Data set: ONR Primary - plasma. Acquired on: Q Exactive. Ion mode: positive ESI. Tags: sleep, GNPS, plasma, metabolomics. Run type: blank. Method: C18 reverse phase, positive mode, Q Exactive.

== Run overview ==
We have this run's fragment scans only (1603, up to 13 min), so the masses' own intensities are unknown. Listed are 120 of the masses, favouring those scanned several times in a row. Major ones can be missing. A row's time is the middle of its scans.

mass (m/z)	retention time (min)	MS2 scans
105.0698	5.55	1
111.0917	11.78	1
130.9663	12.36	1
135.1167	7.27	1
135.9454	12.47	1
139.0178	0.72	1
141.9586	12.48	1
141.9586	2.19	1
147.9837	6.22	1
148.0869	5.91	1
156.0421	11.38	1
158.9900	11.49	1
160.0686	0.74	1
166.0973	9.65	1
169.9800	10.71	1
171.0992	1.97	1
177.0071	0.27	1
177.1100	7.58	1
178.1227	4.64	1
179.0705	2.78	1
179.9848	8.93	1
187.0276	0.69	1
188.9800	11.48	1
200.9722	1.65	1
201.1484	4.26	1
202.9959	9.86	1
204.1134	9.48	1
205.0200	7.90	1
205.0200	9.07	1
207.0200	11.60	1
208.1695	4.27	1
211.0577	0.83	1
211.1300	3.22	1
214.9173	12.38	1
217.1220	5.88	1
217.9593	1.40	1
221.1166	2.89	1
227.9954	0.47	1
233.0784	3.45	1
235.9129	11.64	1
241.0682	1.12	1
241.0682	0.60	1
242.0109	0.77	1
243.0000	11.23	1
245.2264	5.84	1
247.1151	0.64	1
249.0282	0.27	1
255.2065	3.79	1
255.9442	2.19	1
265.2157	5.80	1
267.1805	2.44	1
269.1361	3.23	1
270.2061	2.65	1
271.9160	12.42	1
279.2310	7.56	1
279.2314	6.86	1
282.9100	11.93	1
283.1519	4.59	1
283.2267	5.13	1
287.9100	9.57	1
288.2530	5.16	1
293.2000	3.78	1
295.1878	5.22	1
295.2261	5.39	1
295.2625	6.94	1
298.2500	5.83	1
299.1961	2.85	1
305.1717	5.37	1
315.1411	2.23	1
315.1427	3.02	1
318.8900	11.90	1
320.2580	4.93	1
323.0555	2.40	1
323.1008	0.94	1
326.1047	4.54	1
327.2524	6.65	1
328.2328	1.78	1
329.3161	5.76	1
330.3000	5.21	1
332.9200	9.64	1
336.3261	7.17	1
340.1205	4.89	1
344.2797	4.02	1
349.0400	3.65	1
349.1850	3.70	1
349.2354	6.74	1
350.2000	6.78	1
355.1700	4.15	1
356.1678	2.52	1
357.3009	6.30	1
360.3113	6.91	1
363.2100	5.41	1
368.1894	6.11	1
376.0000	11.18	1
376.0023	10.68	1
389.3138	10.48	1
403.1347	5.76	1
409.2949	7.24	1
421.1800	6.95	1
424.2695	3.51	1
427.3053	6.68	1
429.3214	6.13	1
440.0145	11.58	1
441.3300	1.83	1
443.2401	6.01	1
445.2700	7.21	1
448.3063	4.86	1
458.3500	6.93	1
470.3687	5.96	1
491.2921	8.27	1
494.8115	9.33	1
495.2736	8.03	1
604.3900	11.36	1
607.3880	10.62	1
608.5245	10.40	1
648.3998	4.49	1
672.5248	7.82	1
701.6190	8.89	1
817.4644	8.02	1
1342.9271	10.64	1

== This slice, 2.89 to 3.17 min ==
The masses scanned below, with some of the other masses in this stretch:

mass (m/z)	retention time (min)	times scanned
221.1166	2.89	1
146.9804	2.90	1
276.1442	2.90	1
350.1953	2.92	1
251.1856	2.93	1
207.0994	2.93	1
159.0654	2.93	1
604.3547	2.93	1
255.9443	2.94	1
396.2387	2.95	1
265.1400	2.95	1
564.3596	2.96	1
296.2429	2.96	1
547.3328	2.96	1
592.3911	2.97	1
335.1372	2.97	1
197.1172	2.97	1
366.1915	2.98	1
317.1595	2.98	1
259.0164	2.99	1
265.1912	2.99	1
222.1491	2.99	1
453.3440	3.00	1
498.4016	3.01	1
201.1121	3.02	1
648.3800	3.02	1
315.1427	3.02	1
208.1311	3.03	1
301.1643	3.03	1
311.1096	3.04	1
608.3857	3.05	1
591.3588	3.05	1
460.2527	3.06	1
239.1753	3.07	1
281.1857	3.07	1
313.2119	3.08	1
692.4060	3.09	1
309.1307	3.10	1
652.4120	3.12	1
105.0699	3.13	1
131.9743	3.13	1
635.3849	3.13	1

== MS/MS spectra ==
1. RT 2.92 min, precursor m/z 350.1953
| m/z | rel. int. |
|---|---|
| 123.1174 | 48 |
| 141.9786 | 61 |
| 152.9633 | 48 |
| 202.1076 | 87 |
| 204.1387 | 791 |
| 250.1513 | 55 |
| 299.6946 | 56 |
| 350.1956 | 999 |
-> Precursor loses C6H10O4 to 204.1387. By mass alone: 123.1174 C9H15+. Candidate ion formulas, none certain: C19H28NO5+ 0.45.

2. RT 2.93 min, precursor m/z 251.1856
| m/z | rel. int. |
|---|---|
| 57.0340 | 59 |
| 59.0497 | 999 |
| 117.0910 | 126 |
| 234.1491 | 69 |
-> Tentatively Tetrapropylene glycol, CC(O)COC(C)COC(C)COC(C)CO (C12H26O5, [M+H]+). (p = 0.53). Class: Organooxygen compounds.
Peak formulas, by exact mass: 117.0910 C6H13O2+; 59.0497 C3H7O+; 57.0340 C3H5O+
Ranked candidates for C12H26O5 [M+H]+: 0.53 Tetrapropylene glycol, CC(O)COC(C)COC(C)COC(C)CO; 0.07 CC(O)COCC(C)OC(C)COCC(C)O; 0.06 1-[2-[2-(2-hydroxypropoxy)propoxy]propoxy]propan-2-ol, CC(O)COCC(C)OCC(C)OCC(C)O; 0.04 3-[3-[3-(3-hydroxypropoxy)propoxy]propoxy]propan-1-ol, OCCCOCCCOCCCOCCCO; 0.30 something else

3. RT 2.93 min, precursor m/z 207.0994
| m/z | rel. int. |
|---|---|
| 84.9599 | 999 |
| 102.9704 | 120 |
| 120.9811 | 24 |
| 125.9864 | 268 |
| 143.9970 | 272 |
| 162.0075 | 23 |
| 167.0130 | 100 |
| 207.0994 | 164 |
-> Tentative composition C10H16NaO3+. Another ion of the same compound would help confirm this. Some main peaks are unassigned, so the spectrum may be mixed.

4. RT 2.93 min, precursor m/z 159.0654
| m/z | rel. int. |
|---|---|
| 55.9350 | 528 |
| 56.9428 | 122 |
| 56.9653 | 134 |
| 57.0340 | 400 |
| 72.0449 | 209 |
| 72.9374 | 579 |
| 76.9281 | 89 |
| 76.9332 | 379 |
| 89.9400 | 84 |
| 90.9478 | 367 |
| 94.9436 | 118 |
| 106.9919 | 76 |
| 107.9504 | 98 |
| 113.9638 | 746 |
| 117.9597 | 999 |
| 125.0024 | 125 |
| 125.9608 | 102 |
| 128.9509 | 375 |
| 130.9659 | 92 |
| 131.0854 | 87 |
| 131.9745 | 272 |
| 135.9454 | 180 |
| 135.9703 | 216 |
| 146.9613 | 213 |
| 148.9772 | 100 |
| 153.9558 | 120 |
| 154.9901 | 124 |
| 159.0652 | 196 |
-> Tentative composition C7H11O4+. This spectrum alone may not be enough to confirm it. Some main peaks are unassigned, so the spectrum may be mixed.

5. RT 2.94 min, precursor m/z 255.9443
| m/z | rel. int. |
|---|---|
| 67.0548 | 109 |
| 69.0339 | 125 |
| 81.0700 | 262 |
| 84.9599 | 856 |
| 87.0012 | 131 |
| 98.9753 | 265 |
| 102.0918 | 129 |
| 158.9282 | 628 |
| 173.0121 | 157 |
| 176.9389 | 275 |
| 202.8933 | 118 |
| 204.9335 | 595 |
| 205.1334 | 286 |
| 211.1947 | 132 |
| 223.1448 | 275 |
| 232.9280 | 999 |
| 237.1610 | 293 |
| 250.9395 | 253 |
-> No annotation.

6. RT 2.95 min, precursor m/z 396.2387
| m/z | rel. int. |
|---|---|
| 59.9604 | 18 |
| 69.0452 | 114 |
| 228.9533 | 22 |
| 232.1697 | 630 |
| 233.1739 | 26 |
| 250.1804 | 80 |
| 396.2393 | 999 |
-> Precursor loses C6H10O4 to 250.1804. By mass alone: 69.0452 C3H5N2+. Candidate ion formulas, none certain: C22H30N5O2+ 0.23.

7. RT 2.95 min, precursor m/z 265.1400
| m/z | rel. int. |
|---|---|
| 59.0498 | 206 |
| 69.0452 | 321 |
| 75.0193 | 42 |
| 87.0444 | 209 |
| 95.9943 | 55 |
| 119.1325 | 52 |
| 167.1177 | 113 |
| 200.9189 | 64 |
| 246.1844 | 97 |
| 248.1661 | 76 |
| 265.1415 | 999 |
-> Tentative composition C13H22NaO4+. This scan alone may not settle the call.

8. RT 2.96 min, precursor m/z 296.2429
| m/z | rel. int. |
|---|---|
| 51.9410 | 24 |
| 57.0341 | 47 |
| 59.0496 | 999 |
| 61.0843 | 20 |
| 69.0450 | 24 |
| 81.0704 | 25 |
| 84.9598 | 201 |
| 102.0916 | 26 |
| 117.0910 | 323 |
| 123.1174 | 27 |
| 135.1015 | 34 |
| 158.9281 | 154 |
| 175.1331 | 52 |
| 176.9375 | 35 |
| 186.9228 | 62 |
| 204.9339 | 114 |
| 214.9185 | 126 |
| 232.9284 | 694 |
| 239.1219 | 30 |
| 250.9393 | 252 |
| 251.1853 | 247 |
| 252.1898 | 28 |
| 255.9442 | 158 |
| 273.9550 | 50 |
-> Ion C14H34NO5+, likely [M+NH4]+ of C14H30O5; structure open. Some main peaks are unassigned, so the spectrum may be mixed.

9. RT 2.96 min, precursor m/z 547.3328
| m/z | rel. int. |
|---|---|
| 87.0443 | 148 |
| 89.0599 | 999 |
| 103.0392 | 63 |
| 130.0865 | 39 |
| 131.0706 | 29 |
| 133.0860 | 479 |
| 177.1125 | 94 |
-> Likely dodecaethylene glycol, OCCOCCOCCOCCOCCOCCOCCOCCOCCOCCOCCOCCO (C24H50O13, [M+H]+). (p = 0.84). Class: Organooxygen compounds.
Peak formulas, by exact mass: 177.1125 C8H17O4+; 133.0860 C6H13O3+; 103.0392 C4H7O3+; 89.0599 C4H9O2+; 87.0443 C4H7O2+
Ranked candidates for C24H50O13 [M+H]+: 0.84 dodecaethylene glycol, OCCOCCOCCOCCOCCOCCOCCOCCOCCOCCOCCOCCO; 0.16 something else

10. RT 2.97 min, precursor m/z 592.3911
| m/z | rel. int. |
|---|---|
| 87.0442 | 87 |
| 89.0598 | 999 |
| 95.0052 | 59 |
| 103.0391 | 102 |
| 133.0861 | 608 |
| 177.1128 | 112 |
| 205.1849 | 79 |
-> Ion C26H58NO13+, likely [M+NH4]+ of C26H54O13; structure open. (p = 0.81). Class: Organooxygen compounds.
Peak formulas, by exact mass: 177.1128 C8H17O4+; 133.0861 C6H13O3+; 103.0391 C4H7O3+; 89.0598 C4H9O2+; 87.0442 C4H7O2+
Ranked candidates for C26H54O13 [M+NH4]+: 0.16 CCOCCOCCOCCOCCOCCOCCOCCOCCOCCOCCOCCOCCO; 0.09 OCCOCCOCCOCCOCCOCCCCOCCOCCOCCOCCOCCOCCO; 0.75 something else

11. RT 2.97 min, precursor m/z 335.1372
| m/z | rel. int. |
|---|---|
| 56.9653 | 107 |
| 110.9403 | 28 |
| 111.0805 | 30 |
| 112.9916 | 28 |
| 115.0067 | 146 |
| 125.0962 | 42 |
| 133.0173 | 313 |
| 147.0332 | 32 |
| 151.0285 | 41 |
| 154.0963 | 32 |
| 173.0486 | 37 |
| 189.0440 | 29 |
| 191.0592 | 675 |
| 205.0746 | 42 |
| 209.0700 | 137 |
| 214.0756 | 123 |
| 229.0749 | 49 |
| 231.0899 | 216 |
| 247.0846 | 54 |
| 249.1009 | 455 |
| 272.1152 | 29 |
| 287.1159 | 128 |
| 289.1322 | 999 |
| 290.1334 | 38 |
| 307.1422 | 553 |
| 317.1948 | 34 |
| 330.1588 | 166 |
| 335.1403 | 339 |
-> Likely metal adduct ion. (p = 0.82)

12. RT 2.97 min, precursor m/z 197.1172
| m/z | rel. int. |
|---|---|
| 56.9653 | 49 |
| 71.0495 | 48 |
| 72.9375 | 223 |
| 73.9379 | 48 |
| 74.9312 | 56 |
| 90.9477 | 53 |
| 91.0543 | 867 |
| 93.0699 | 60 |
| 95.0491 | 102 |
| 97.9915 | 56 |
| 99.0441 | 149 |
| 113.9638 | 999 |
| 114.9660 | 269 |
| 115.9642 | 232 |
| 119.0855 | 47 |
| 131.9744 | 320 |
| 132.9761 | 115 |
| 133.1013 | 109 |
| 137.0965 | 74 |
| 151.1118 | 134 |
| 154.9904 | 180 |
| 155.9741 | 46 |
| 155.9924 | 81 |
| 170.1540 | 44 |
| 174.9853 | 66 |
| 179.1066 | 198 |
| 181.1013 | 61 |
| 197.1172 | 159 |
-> Tentative composition C11H17O3+. Another ion of the same compound would help confirm this. Some main peaks are unassigned, so the spectrum may be mixed.

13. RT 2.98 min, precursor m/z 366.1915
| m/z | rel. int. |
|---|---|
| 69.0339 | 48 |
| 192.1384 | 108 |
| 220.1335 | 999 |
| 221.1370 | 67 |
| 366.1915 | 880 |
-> Tentative composition C19H28NO6+. This scan alone may not settle the call. (p = 0.86).
Peak formulas, by exact mass: 366.1915 precursor; 220.1335 C13H18NO2+; 192.1384 C12H18NO+; 69.0339 C4H5O+

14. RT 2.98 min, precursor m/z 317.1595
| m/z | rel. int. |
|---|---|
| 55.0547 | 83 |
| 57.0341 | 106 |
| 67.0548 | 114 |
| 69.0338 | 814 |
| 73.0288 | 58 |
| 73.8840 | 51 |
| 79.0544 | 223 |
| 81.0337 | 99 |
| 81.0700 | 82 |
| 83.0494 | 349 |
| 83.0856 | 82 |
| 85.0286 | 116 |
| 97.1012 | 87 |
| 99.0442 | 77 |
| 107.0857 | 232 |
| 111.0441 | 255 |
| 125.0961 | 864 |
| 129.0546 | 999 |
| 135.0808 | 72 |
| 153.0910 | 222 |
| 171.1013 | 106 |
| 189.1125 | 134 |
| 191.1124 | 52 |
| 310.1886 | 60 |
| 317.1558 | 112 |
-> Tentative composition C15H25O7+. (p = 0.81).
Peak formulas, by exact mass: 317.1558 precursor; 189.1125 C9H17O4+; 171.1013 C9H15O3+; 153.0910 C9H13O2+; 135.0808 C9H11O+; 129.0546 C6H9O3+; 125.0961 C8H13O+; 111.0441 C6H7O2+; 107.0857 C8H11+; 99.0442 C5H7O2+; 97.1012 C7H13+; 85.0286 C4H5O2+; 83.0856 C6H11+; 83.0494 C5H7O+; 81.0700 C6H9+; 81.0337 C5H5O+; 79.0544 C6H7+; 73.0288 C3H5O2+; 69.0338 C4H5O+; 67.0548 C5H7+; 57.0341 C3H5O+; 55.0547 C4H7+

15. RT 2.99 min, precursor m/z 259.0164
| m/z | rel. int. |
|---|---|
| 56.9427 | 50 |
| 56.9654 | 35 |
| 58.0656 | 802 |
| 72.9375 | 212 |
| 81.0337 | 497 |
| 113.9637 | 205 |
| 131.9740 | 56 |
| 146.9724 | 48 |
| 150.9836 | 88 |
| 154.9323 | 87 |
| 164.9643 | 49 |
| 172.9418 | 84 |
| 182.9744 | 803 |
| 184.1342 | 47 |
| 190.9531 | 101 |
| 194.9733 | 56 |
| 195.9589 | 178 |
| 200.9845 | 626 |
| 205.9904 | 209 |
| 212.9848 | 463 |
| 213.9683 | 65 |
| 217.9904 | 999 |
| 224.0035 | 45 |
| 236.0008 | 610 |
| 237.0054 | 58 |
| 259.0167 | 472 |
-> Likely inorganic or metal-containing ion. (p = 0.80)

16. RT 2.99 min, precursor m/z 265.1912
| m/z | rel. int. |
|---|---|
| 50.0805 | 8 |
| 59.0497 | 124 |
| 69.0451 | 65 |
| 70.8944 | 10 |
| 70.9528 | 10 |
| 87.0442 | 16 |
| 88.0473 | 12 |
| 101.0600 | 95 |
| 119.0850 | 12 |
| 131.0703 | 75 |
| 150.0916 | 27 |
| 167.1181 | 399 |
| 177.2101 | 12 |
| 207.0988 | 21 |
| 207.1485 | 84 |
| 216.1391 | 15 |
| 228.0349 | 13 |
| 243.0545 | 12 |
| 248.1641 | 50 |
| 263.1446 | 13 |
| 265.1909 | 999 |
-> Composition C15H25N2O2+; not identified further. (p = 0.93).
Peak formulas, by exact mass: 265.1909 precursor; 248.1641 C15H22NO2+ (NH3 lost); 207.1485 C12H19N2O+ (C3H6O lost); 167.1181 C9H15N2O+ (C6H10O lost); 150.0916 C9H12NO+; 101.0600 C5H9O2+; 87.0442 C4H7O2+; 69.0451 C3H5N2+; 59.0497 C3H7O+

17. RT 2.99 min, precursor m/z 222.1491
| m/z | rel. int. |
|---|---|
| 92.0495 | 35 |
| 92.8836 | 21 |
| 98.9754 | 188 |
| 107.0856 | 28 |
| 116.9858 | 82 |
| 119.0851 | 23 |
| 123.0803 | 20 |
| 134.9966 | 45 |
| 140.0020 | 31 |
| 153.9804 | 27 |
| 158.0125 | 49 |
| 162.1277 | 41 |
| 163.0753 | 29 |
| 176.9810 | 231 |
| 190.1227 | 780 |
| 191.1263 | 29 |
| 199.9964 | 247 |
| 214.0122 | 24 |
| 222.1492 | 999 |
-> Tentative composition C13H20NO2+. This scan alone may not settle the call. (p = 0.82).
Peak formulas, by exact mass: 222.1492 precursor; 190.1227 C12H16NO+ (CH4O lost); 162.1277 C11H16N+ (C2H4O2 lost); 92.0495 C6H6N+

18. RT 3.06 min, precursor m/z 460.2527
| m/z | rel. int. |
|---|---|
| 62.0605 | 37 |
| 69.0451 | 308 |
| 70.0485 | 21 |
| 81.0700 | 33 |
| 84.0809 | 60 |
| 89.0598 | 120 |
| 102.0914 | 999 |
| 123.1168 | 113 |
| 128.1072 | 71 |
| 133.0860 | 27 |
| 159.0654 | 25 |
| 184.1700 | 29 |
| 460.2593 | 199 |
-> By mass alone: 128.1072 C7H14NO+, 123.1168 C9H15+, 102.0914 C5H12NO+, 89.0598 C4H9O2+, 84.0809 C5H10N+, 69.0451 C3H5N2+.

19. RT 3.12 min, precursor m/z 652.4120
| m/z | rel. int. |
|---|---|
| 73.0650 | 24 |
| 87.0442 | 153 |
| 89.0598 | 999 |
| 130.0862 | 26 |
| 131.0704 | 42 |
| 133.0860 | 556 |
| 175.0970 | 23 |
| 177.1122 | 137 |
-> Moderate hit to HO-PEG14-OH, OCCOCCOCCOCCOCCOCCOCCOCCOCCOCCOCCOCCOCCOCCO; C28H58O15 as [M+NH4]+. The formula is firmer than the structure.
Peak formulas, by exact mass: 177.1122 C8H17O4+; 175.0970 C8H15O4+; 133.0860 C6H13O3+; 131.0704 C6H11O3+; 89.0598 C4H9O2+; 87.0442 C4H7O2+; 73.0650 C4H9O+

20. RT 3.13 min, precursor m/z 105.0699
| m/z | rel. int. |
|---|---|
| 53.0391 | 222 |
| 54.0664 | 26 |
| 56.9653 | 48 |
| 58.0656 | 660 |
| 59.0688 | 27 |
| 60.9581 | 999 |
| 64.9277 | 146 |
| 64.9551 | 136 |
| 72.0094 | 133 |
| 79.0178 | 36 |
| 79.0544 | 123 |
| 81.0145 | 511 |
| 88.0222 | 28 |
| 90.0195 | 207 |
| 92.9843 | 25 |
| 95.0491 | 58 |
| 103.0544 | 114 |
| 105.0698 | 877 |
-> Tentative composition C8H9+. Some main peaks are unassigned, so the spectrum may be mixed.

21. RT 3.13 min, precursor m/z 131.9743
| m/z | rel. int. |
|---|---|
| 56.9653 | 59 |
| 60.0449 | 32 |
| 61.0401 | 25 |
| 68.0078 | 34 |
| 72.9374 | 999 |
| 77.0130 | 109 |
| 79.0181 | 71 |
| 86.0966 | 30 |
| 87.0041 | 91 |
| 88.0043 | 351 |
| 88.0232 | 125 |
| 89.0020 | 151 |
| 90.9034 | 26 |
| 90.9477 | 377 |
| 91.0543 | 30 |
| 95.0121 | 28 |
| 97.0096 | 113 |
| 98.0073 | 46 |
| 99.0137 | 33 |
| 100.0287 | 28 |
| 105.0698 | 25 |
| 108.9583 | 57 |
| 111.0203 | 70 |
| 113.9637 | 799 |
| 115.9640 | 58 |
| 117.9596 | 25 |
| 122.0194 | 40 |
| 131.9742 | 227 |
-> Reads as iron adduct ion (FeC2H6NO2+). (p = 0.97)

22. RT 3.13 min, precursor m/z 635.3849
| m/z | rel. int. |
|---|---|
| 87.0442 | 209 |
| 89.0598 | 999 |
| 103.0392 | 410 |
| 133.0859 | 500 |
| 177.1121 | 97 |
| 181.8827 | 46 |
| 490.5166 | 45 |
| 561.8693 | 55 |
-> Appears at about the same time as scan 19, and together they fit one molecule, C28H58O15, as [M+NH4]+ there and [M+H]+ here. Likely HO-PEG14-OH, OCCOCCOCCOCCOCCOCCOCCOCCOCCOCCOCCOCCOCCOCCO (C28H58O15, [M+H]+). (p = 0.80). Class: Organooxygen compounds.
Peak formulas, by exact mass: 177.1121 C8H17O4+; 133.0859 C6H13O3+; 103.0392 C4H7O3+; 89.0598 C4H9O2+; 87.0442 C4H7O2+
Ranked candidates for C28H58O15 [M+H]+: 0.80 HO-PEG14-OH, OCCOCCOCCOCCOCCOCCOCCOCCOCCOCCOCCOCCOCCOCCO; 0.20 something else

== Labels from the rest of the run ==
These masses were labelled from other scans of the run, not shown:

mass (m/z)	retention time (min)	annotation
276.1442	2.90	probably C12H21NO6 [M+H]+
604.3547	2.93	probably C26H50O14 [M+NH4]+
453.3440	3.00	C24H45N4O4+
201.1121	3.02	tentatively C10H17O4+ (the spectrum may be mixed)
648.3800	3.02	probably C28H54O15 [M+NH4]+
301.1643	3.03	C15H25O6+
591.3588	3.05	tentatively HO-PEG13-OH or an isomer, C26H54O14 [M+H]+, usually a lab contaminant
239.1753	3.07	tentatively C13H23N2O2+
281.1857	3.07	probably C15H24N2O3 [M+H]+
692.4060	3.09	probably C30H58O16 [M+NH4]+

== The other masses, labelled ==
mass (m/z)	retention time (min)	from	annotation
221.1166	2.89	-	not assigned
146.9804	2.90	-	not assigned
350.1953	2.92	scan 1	not assigned
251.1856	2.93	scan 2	tentatively Tetrapropylene glycol, C12H26O5 [M+H]+, usually a lab contaminant
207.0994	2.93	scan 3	tentatively C10H16NaO3+ (the spectrum may be mixed)
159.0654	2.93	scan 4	tentatively C7H11O4+ (the spectrum may be mixed)
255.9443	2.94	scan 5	not assigned
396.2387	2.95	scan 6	not assigned
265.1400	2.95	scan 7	tentatively C13H22NaO4+
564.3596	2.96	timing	probably [M+NH4]+ of the molecule that gives 547.3328 (likely dodecaethylene glycol), usually a lab contaminant
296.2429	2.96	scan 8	probably C14H30O5 [M+NH4]+ (the spectrum may be mixed)
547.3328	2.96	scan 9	likely dodecaethylene glycol, C24H50O13 [M+H]+, usually a lab contaminant
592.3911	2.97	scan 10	probably C26H54O13 [M+NH4]+
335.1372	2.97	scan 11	probably a metal adduct ion
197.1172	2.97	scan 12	tentatively C11H17O3+ (the spectrum may be mixed)
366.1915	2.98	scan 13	tentatively C19H28NO6+
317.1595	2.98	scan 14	tentatively C15H25O7+
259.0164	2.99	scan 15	probably an inorganic or metal-containing ion
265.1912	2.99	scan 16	C15H25N2O2+
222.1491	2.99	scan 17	tentatively C13H20NO2+
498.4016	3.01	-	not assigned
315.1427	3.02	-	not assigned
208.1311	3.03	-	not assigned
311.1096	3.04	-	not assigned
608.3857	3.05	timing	probably [M+NH4]+ of the molecule that gives 591.3588 (tentatively HO-PEG13-OH or an isomer), usually a lab contaminant
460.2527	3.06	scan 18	not assigned
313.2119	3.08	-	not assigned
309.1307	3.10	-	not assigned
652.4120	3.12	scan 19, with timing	probably [M+NH4]+ of the molecule that gives 635.3849 (likely HO-PEG14-OH), usually a lab contaminant
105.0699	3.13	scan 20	tentatively C8H9+ (the spectrum may be mixed)
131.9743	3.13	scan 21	probably an iron adduct ion
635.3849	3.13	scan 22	likely HO-PEG14-OH, C28H58O15 [M+H]+, usually a lab contaminant

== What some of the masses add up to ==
- At 2.96 min, 2 masses probably come from one molecule, likely dodecaethylene glycol (C24H50O13), usually a lab contaminant: 547.3328 [M+H]+ and 564.3596 [M+NH4]+.
- At 3.05 min, 2 masses probably come from one molecule, tentatively HO-PEG13-OH or an isomer (C26H54O14), usually a lab contaminant: 591.3588 [M+H]+ and 608.3857 [M+NH4]+.
- At 3.13 min, 2 masses probably come from one molecule, likely HO-PEG14-OH (C28H58O15), usually a lab contaminant: 635.3849 [M+H]+ and 652.4120 [M+NH4]+.